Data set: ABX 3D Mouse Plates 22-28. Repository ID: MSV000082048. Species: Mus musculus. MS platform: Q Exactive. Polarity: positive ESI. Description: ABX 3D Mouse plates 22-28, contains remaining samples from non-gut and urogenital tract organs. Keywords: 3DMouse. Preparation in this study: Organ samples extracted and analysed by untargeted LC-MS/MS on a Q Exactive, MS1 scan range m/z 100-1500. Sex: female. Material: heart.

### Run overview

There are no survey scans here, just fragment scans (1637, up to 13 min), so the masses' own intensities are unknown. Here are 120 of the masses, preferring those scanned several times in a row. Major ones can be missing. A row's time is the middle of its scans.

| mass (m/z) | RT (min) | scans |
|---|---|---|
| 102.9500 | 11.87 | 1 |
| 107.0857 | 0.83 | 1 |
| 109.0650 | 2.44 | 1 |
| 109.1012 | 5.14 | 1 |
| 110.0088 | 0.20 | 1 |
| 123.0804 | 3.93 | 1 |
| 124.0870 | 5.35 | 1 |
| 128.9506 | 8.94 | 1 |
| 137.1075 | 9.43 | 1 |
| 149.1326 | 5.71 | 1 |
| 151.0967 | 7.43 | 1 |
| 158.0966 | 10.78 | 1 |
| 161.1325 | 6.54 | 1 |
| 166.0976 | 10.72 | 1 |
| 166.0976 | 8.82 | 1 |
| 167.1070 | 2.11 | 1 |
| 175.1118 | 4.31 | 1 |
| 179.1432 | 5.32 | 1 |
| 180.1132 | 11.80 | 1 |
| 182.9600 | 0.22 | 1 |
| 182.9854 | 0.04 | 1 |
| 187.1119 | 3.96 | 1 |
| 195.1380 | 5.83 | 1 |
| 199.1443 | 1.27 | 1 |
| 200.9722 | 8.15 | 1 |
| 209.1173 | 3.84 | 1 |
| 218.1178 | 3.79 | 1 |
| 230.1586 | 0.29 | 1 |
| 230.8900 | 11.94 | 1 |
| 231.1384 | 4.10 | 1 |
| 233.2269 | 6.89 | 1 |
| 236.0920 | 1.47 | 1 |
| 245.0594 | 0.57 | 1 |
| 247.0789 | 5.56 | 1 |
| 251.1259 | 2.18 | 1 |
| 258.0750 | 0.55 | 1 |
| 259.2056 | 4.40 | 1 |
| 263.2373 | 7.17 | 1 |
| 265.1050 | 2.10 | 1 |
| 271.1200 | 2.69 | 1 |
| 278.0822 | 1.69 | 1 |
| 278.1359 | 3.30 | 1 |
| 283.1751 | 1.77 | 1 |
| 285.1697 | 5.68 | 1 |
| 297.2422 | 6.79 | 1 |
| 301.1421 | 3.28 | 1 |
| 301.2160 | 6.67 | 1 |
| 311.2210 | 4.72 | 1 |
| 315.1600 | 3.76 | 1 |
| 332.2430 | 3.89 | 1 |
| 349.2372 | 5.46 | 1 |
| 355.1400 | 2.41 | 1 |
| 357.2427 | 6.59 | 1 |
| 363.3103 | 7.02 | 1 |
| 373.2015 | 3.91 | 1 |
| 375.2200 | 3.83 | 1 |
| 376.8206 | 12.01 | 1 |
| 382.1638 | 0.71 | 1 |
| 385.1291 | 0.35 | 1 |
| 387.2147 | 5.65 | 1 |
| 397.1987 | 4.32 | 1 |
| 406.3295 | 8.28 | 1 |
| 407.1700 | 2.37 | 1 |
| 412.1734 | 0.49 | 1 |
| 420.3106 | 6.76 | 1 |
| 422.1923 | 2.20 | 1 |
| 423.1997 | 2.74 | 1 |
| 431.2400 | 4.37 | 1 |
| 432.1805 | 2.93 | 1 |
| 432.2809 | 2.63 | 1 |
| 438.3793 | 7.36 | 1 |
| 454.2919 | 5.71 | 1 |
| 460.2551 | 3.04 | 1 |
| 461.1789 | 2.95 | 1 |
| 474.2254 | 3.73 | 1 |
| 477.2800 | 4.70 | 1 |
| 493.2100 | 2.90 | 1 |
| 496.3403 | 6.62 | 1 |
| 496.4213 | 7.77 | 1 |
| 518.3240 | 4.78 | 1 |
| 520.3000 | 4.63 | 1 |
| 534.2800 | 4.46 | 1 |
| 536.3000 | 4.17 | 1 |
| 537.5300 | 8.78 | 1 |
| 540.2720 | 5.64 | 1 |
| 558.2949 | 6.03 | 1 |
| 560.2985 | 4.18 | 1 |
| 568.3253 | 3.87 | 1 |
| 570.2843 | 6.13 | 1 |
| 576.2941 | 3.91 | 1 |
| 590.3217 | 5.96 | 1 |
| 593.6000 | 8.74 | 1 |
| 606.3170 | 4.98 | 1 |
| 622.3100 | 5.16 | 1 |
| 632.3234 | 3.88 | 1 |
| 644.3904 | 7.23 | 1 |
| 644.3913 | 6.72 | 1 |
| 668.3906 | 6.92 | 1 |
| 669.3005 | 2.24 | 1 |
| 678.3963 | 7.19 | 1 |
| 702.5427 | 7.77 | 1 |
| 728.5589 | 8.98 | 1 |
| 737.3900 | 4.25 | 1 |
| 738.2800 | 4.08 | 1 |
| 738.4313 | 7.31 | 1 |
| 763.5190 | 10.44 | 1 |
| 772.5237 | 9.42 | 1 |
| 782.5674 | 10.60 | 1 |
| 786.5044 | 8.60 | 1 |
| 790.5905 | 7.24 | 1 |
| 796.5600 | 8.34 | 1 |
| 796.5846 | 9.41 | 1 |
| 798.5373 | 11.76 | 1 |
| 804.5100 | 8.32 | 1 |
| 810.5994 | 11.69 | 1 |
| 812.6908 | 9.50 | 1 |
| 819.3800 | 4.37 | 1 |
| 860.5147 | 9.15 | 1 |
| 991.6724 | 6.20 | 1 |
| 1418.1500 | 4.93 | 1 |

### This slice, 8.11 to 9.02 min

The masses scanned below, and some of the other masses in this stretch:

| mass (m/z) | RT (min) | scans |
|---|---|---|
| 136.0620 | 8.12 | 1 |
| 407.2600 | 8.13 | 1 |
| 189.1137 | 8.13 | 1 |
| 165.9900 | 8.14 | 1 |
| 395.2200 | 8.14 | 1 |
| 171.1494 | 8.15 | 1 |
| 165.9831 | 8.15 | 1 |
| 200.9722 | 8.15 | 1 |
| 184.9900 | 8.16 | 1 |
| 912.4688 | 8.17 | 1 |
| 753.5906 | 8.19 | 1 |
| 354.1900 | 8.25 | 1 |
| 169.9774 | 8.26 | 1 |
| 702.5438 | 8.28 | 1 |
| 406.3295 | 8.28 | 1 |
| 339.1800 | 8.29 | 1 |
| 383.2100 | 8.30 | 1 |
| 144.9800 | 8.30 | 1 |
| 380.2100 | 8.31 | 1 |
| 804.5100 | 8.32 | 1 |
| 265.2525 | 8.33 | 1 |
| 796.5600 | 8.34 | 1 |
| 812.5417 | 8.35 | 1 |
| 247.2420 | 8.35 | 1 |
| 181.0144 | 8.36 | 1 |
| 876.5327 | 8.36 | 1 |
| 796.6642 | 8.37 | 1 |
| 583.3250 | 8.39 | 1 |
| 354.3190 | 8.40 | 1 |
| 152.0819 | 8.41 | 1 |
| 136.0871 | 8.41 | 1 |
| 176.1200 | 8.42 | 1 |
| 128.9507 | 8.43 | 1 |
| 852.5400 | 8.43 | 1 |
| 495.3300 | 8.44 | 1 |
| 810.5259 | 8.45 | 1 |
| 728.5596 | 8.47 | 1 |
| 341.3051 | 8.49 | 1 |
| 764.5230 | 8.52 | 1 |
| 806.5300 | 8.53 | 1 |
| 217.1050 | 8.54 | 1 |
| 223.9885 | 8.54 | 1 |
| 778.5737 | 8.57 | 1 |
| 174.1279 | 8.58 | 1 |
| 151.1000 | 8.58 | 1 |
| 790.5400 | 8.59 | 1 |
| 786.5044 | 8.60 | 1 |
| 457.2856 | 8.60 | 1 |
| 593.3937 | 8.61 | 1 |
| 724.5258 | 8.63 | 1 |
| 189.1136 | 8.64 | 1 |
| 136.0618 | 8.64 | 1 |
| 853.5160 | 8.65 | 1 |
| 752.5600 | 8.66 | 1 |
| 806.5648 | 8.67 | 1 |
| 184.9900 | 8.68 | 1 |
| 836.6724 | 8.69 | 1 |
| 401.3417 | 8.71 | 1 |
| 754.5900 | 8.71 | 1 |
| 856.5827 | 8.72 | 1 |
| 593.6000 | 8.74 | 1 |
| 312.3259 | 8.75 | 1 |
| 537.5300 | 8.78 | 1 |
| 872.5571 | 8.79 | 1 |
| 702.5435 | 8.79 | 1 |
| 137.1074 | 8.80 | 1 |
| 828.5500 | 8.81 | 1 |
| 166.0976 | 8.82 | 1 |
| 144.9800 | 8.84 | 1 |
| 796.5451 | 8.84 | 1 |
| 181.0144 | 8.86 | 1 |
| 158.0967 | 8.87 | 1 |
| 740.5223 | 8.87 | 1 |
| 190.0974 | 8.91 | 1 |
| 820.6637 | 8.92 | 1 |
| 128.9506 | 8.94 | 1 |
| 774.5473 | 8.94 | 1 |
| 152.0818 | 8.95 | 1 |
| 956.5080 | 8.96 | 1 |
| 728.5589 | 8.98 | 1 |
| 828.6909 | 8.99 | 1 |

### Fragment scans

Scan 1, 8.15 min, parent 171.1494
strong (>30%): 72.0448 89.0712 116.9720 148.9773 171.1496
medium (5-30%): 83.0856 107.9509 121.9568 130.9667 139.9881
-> C9H19N2O+; most likely C9H18N2O as [M+H]+. No structure assigned. This scan alone may not settle the call.
Ranked candidates for C9H18N2O [M+H]+:
  3-Cyclohexyl-1,1-dimethylurea, CN(C)C(=O)NC1CCCCC1 0.28
  1-Cyclohexyl-3-ethylurea, CCNC(=O)NC1CCCCC1 0.03
  something else 0.69

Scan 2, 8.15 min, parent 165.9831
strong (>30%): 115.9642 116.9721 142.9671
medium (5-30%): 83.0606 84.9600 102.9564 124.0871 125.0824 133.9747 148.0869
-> Reads as inorganic or metal-containing ion.

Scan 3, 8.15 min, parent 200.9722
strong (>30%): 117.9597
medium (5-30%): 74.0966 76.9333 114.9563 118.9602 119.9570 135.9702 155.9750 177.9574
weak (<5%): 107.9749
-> Reads as inorganic or metal-containing ion.

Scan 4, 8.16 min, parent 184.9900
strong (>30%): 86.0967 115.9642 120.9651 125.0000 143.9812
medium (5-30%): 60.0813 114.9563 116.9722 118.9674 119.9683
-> Reads as inorganic or metal-containing ion.

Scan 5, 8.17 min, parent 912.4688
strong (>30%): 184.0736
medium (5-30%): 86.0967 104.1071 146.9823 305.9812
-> Small ions: 104.1071 C5H14NO+, 86.0967 C5H12N+.

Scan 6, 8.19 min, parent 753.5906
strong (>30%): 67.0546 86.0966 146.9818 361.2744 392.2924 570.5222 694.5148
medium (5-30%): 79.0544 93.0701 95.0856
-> The ion is C41H83N2NaO6P+. Class: Sphingolipids.

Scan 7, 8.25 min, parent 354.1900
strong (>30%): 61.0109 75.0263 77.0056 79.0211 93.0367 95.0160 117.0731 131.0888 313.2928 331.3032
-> Unassigned.

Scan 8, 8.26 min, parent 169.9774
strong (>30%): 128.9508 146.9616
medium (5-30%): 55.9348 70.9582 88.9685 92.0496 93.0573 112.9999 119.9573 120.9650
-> Reads as inorganic or metal-containing ion.

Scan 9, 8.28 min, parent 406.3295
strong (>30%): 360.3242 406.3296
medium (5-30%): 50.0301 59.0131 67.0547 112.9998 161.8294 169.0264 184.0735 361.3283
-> Mass differences fit CH2O2 to 360.3242. Best ion formula, uncertain: C23H45NNaO3+. This scan alone may not settle the call.

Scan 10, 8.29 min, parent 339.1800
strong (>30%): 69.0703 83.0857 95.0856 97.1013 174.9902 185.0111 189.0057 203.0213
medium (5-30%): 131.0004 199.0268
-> Best ion formula, uncertain: C18H27O6+. This spectrum alone may not be enough to confirm it. Much of the strong signal is not assigned to this ion.

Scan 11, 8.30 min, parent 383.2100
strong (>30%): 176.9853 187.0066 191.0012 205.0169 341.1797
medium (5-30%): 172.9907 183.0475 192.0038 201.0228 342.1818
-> Candidate ion formulas, none certain: C17H35O7S+, score 0.22.

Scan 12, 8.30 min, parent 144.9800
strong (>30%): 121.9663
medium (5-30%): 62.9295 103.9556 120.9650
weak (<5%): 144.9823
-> Reads as inorganic or metal-containing ion.

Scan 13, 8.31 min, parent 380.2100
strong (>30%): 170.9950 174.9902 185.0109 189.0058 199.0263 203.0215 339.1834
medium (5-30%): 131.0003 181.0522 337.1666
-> Reads as metal adduct ion.

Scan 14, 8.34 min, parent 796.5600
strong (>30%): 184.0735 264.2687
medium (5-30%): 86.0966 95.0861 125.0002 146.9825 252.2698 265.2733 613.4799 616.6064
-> Small ions: 95.0861 C7H11+, 86.0966 C5H12N+.

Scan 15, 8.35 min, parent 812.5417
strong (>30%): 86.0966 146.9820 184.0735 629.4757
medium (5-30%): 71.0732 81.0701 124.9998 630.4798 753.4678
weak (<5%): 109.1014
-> Mass differences fit C3H9N to 753.4678. Peaks explained: 753.4678 C39H71NaO10P+, 146.9820 C2H5NaO4P+, 86.0966 C5H12N+, 81.0701 C6H9+. Tentatively the lipid PC 34:2;O2 (C42H80NO10P, [M+Na]+).

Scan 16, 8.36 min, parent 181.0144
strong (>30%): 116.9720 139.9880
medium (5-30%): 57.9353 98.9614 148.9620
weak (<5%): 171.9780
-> Reads as inorganic or metal-containing ion.

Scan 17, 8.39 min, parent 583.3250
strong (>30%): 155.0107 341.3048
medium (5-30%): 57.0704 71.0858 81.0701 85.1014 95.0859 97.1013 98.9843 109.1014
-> Fragment formulas: 341.3048 C21H41O3+, 155.0107 C3H8O5P+, 98.9843 H4O4P+. Probably LPI 18:0, C27H53O12P, as [M+H-H2O]+.

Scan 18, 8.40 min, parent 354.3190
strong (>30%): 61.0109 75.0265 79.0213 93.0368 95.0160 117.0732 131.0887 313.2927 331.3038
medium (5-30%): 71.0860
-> Small ions: 71.0860 C5H11+.

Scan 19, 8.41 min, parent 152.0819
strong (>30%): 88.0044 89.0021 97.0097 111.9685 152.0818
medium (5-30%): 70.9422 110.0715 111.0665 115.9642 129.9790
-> Mass differences fit C2H2O to 110.0715. Best ion formula, uncertain: C7H10N3O+.

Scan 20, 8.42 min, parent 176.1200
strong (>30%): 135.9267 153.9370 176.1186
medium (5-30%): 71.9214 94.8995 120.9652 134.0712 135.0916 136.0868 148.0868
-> Reads as inorganic or metal-containing ion. This scan alone may not settle the call.

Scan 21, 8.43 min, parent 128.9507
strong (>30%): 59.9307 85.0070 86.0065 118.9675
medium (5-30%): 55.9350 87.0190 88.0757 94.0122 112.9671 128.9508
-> Reads as inorganic or metal-containing ion.

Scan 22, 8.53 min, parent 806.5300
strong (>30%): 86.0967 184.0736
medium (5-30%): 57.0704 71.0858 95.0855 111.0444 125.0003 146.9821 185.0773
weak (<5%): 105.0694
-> Fragments: 184.0736 C5H15NO4P+, 86.0967 C5H12N+. Best ion formula, uncertain: C45H77NO9P+.

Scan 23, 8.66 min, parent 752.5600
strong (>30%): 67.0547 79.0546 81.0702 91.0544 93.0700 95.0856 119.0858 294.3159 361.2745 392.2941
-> Assigned ions: 361.2745 C23H37O3+, 93.0700 C7H9+, 81.0702 C6H9+. The ion is C43H79NO7P+. Class: Glycerophospholipids.

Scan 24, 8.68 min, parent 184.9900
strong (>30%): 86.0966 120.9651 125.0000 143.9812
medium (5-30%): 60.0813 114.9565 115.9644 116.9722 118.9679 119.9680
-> Reads as inorganic or metal-containing ion.

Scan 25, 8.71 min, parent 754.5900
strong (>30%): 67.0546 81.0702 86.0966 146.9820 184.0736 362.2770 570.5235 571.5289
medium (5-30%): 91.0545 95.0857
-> Small ions: 95.0857 C7H11+, 91.0545 C7H7+, 86.0966 C5H12N+, 81.0702 C6H9+, 67.0546 C5H7+. Often a marker: 91.0545 (benzyl or tropylium); isomers are possible.

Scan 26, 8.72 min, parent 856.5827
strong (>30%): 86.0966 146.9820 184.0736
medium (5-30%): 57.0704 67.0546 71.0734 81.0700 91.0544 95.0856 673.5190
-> Fragment formulas: 146.9820 C2H5NaO4P+, 91.0544 C7H7+, 86.0966 C5H12N+. Lipid PC 40:6 (C48H84NO8P, [M+Na]+); chains and positions are not fixed.

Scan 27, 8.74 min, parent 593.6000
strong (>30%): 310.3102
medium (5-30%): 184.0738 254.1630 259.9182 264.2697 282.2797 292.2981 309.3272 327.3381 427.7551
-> Fragments: 310.3102 C20H40NO+, 309.3272 C20H41N2+, 264.2697 C18H34N+. Likely CCCCCCCCCCCCCCCCCC(=O)NCCNC(=O)CCCCCCCCCCCCCCCCC or a close isomer (C38H76N2O2, [M+H]+). Class: Fatty Acyls.

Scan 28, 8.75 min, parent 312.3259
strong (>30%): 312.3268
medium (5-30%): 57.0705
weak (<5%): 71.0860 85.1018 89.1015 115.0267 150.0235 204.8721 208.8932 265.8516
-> Best ion formula, uncertain: C20H42NO+.

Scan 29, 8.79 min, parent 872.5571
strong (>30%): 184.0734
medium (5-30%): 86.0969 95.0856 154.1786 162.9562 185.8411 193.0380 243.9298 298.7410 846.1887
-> Elutes with scan 26, and the two masses fit one molecule, C48H84NO8P, as [M+Na]+ there and [M+K]+ here. So this ion is probably C48H84KNO8P+.

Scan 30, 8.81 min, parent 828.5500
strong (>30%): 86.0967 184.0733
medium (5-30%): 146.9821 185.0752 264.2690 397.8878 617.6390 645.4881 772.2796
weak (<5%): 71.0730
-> Fragment formulas: 264.2690 C18H34N+, 146.9821 C2H5NaO4P+, 86.0967 C5H12N+. Best ion formula, uncertain: C46H80NNaO8P+. Class: Glycerophospholipids.

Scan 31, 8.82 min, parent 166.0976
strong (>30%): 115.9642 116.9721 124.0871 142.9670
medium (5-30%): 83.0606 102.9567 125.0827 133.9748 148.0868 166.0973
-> Mass differences fit H2O to 148.0868, C2H2O to 124.0871. Best ion formula, uncertain: C8H12N3O+. This scan alone may not settle the call. Much of the strong signal is not assigned to this ion.

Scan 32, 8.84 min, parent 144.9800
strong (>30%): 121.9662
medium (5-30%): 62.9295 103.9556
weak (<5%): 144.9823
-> Reads as inorganic or metal-containing ion. This scan alone may not settle the call.

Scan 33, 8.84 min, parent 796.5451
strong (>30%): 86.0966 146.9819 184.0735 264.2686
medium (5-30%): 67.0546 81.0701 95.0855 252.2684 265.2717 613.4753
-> C44H79NO9P+; most likely C44H78NO9P as [M+H]+. No structure assigned. This scan alone may not settle the call.

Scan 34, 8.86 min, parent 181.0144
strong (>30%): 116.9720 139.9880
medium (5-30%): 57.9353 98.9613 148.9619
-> Reads as inorganic or metal-containing ion.

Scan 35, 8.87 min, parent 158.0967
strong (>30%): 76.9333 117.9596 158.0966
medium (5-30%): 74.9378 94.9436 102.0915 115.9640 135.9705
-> Reads as inorganic or metal-containing ion.

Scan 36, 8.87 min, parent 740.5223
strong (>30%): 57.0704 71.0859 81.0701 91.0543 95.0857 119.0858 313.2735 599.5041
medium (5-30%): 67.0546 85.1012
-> Fragments: 599.5041 C39H67O4+, 313.2735 C19H37O3+, 95.0857 C7H11+. The ion is C41H75NO8P+. Class: Glycerophospholipids.

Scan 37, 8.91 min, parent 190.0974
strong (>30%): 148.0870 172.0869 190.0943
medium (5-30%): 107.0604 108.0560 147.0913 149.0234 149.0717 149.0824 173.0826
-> Mass differences fit H2O to 172.0869, C2H2O to 148.0870, HNCO to 147.0913. Small ions: 172.0869 C10H10N3+, 149.0824 C7H9N4+, 148.0870 C8H10N3+, 147.0913 C9H11N2+, 107.0604 C6H7N2+.

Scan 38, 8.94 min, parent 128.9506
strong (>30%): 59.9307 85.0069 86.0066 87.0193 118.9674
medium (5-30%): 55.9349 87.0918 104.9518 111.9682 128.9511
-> Reads as inorganic or metal-containing ion.

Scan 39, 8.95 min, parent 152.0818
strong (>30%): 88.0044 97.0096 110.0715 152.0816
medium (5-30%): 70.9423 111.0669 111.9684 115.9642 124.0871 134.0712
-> Mass differences fit H2O to 134.0712, CO to 124.0871, C2H2O to 110.0715. Assigned product ions: 134.0712 C7H8N3+, 124.0871 C6H10N3+, 110.0715 C5H8N3+. Best ion formula, uncertain: C7H10N3O+.

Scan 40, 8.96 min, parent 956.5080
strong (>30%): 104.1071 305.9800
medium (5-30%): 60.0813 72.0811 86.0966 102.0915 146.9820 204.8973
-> Small ions: 104.1071 C5H14NO+, 102.0915 C5H12NO+, 86.0966 C5H12N+, 72.0811 C4H10N+, 60.0813 C3H10N+. Often a marker: 104.1071 (choline), 86.0966 (leucine or isoleucine immonium); isomers are possible.

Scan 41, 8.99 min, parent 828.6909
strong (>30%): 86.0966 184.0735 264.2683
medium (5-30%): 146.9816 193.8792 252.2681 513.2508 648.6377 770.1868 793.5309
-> Small ions: 86.0966 C5H12N+.

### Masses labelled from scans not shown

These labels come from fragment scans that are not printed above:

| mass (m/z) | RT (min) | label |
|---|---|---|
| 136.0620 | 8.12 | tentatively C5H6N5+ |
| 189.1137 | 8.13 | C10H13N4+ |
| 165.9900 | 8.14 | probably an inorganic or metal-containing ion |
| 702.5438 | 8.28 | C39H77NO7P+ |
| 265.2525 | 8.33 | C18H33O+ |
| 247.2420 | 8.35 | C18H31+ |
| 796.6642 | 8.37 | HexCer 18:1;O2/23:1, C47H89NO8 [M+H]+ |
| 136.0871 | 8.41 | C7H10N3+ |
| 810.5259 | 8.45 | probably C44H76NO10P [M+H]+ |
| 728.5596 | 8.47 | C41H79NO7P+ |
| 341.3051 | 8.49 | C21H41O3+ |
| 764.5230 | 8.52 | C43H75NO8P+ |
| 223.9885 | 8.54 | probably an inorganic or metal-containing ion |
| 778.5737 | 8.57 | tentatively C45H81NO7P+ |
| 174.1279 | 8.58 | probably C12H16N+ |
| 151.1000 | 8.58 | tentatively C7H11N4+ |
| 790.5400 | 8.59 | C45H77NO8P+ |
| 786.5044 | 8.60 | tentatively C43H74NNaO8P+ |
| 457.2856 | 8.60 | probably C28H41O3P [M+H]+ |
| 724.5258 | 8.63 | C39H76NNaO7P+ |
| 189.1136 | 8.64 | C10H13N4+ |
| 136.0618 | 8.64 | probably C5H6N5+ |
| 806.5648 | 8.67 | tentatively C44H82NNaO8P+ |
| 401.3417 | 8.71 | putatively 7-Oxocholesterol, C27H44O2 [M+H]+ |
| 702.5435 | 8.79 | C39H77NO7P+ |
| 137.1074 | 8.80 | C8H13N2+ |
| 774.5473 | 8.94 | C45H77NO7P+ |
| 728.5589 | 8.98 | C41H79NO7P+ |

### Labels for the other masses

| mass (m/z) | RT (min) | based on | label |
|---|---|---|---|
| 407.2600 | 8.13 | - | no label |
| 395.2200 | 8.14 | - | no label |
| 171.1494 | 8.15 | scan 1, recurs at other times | probably C9H18N2O [M+H]+ (perhaps background, or a peak's tail) |
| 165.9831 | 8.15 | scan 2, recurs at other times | probably an inorganic or metal-containing ion (perhaps background, or a peak's tail) |
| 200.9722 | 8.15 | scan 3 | probably an inorganic or metal-containing ion |
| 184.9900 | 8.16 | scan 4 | probably an inorganic or metal-containing ion |
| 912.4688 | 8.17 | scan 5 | no label |
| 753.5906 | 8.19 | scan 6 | C41H83N2NaO6P+ |
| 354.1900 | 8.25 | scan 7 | no label |
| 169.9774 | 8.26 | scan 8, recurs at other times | probably an inorganic or metal-containing ion (perhaps background, or a peak's tail) |
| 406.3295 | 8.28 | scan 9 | tentatively C23H45NNaO3+ |
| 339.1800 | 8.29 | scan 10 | tentatively C18H27O6+ (the spectrum may be mixed) |
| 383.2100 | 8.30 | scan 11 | no label |
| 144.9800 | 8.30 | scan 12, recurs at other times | probably an inorganic or metal-containing ion (perhaps background, or a peak's tail) |
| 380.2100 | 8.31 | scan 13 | probably a metal adduct ion |
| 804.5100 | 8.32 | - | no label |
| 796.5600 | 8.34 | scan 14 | no label |
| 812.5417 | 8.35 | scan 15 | tentatively PC 34:2;O2, C42H80NO10P [M+Na]+ |
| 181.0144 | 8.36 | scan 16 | probably an inorganic or metal-containing ion |
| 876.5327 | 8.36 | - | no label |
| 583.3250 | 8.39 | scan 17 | likely LPI 18:0, C27H53O12P [M+H-H2O]+ |
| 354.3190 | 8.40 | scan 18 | no label |
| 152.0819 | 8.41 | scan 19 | tentatively C7H10N3O+ |
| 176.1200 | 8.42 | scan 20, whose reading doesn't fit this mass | no label |
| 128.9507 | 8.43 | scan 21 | probably an inorganic or metal-containing ion |
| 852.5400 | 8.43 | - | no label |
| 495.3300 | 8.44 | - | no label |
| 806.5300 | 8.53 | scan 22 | tentatively C45H77NO9P+ |
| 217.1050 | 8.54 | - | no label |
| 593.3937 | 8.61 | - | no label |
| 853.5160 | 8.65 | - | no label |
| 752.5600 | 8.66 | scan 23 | C43H79NO7P+ |
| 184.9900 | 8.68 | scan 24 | probably an inorganic or metal-containing ion |
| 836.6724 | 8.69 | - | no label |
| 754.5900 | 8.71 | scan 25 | no label |
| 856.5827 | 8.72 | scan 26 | PC 40:6, C48H84NO8P [M+Na]+ |
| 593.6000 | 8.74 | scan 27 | likely CCCCCCCCCCCCCCCCCC(=O)NCCNC(=O)CCCCCCCCCCCCCCCCC or an isomer, C38H76N2O2 [M+H]+, usually a lab contaminant |
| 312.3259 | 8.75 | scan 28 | tentatively C20H42NO+ |
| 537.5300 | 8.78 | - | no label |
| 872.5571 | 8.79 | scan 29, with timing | probably [M+K]+ of the molecule that gives 856.5827 (PC 40:6) |
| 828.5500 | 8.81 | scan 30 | tentatively C46H80NNaO8P+ |
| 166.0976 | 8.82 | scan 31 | tentatively C8H12N3O+ (the spectrum may be mixed) |
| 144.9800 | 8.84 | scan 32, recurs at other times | probably an inorganic or metal-containing ion (perhaps background, or a peak's tail) |
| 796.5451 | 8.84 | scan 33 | probably C44H78NO9P [M+H]+ |
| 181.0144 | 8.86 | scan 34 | probably an inorganic or metal-containing ion |
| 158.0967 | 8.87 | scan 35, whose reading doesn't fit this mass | no label |
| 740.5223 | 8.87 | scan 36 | C41H75NO8P+ |
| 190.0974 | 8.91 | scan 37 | no label |
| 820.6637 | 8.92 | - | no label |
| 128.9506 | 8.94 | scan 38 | probably an inorganic or metal-containing ion |
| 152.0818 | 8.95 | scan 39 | tentatively C7H10N3O+ |
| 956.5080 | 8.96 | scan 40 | no label |
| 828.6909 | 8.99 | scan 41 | no label |

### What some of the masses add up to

- At 8.72 min, 2 masses probably come from one molecule, PC 40:6 (C48H84NO8P): 856.5827 [M+Na]+ and 872.5571 [M+K]+.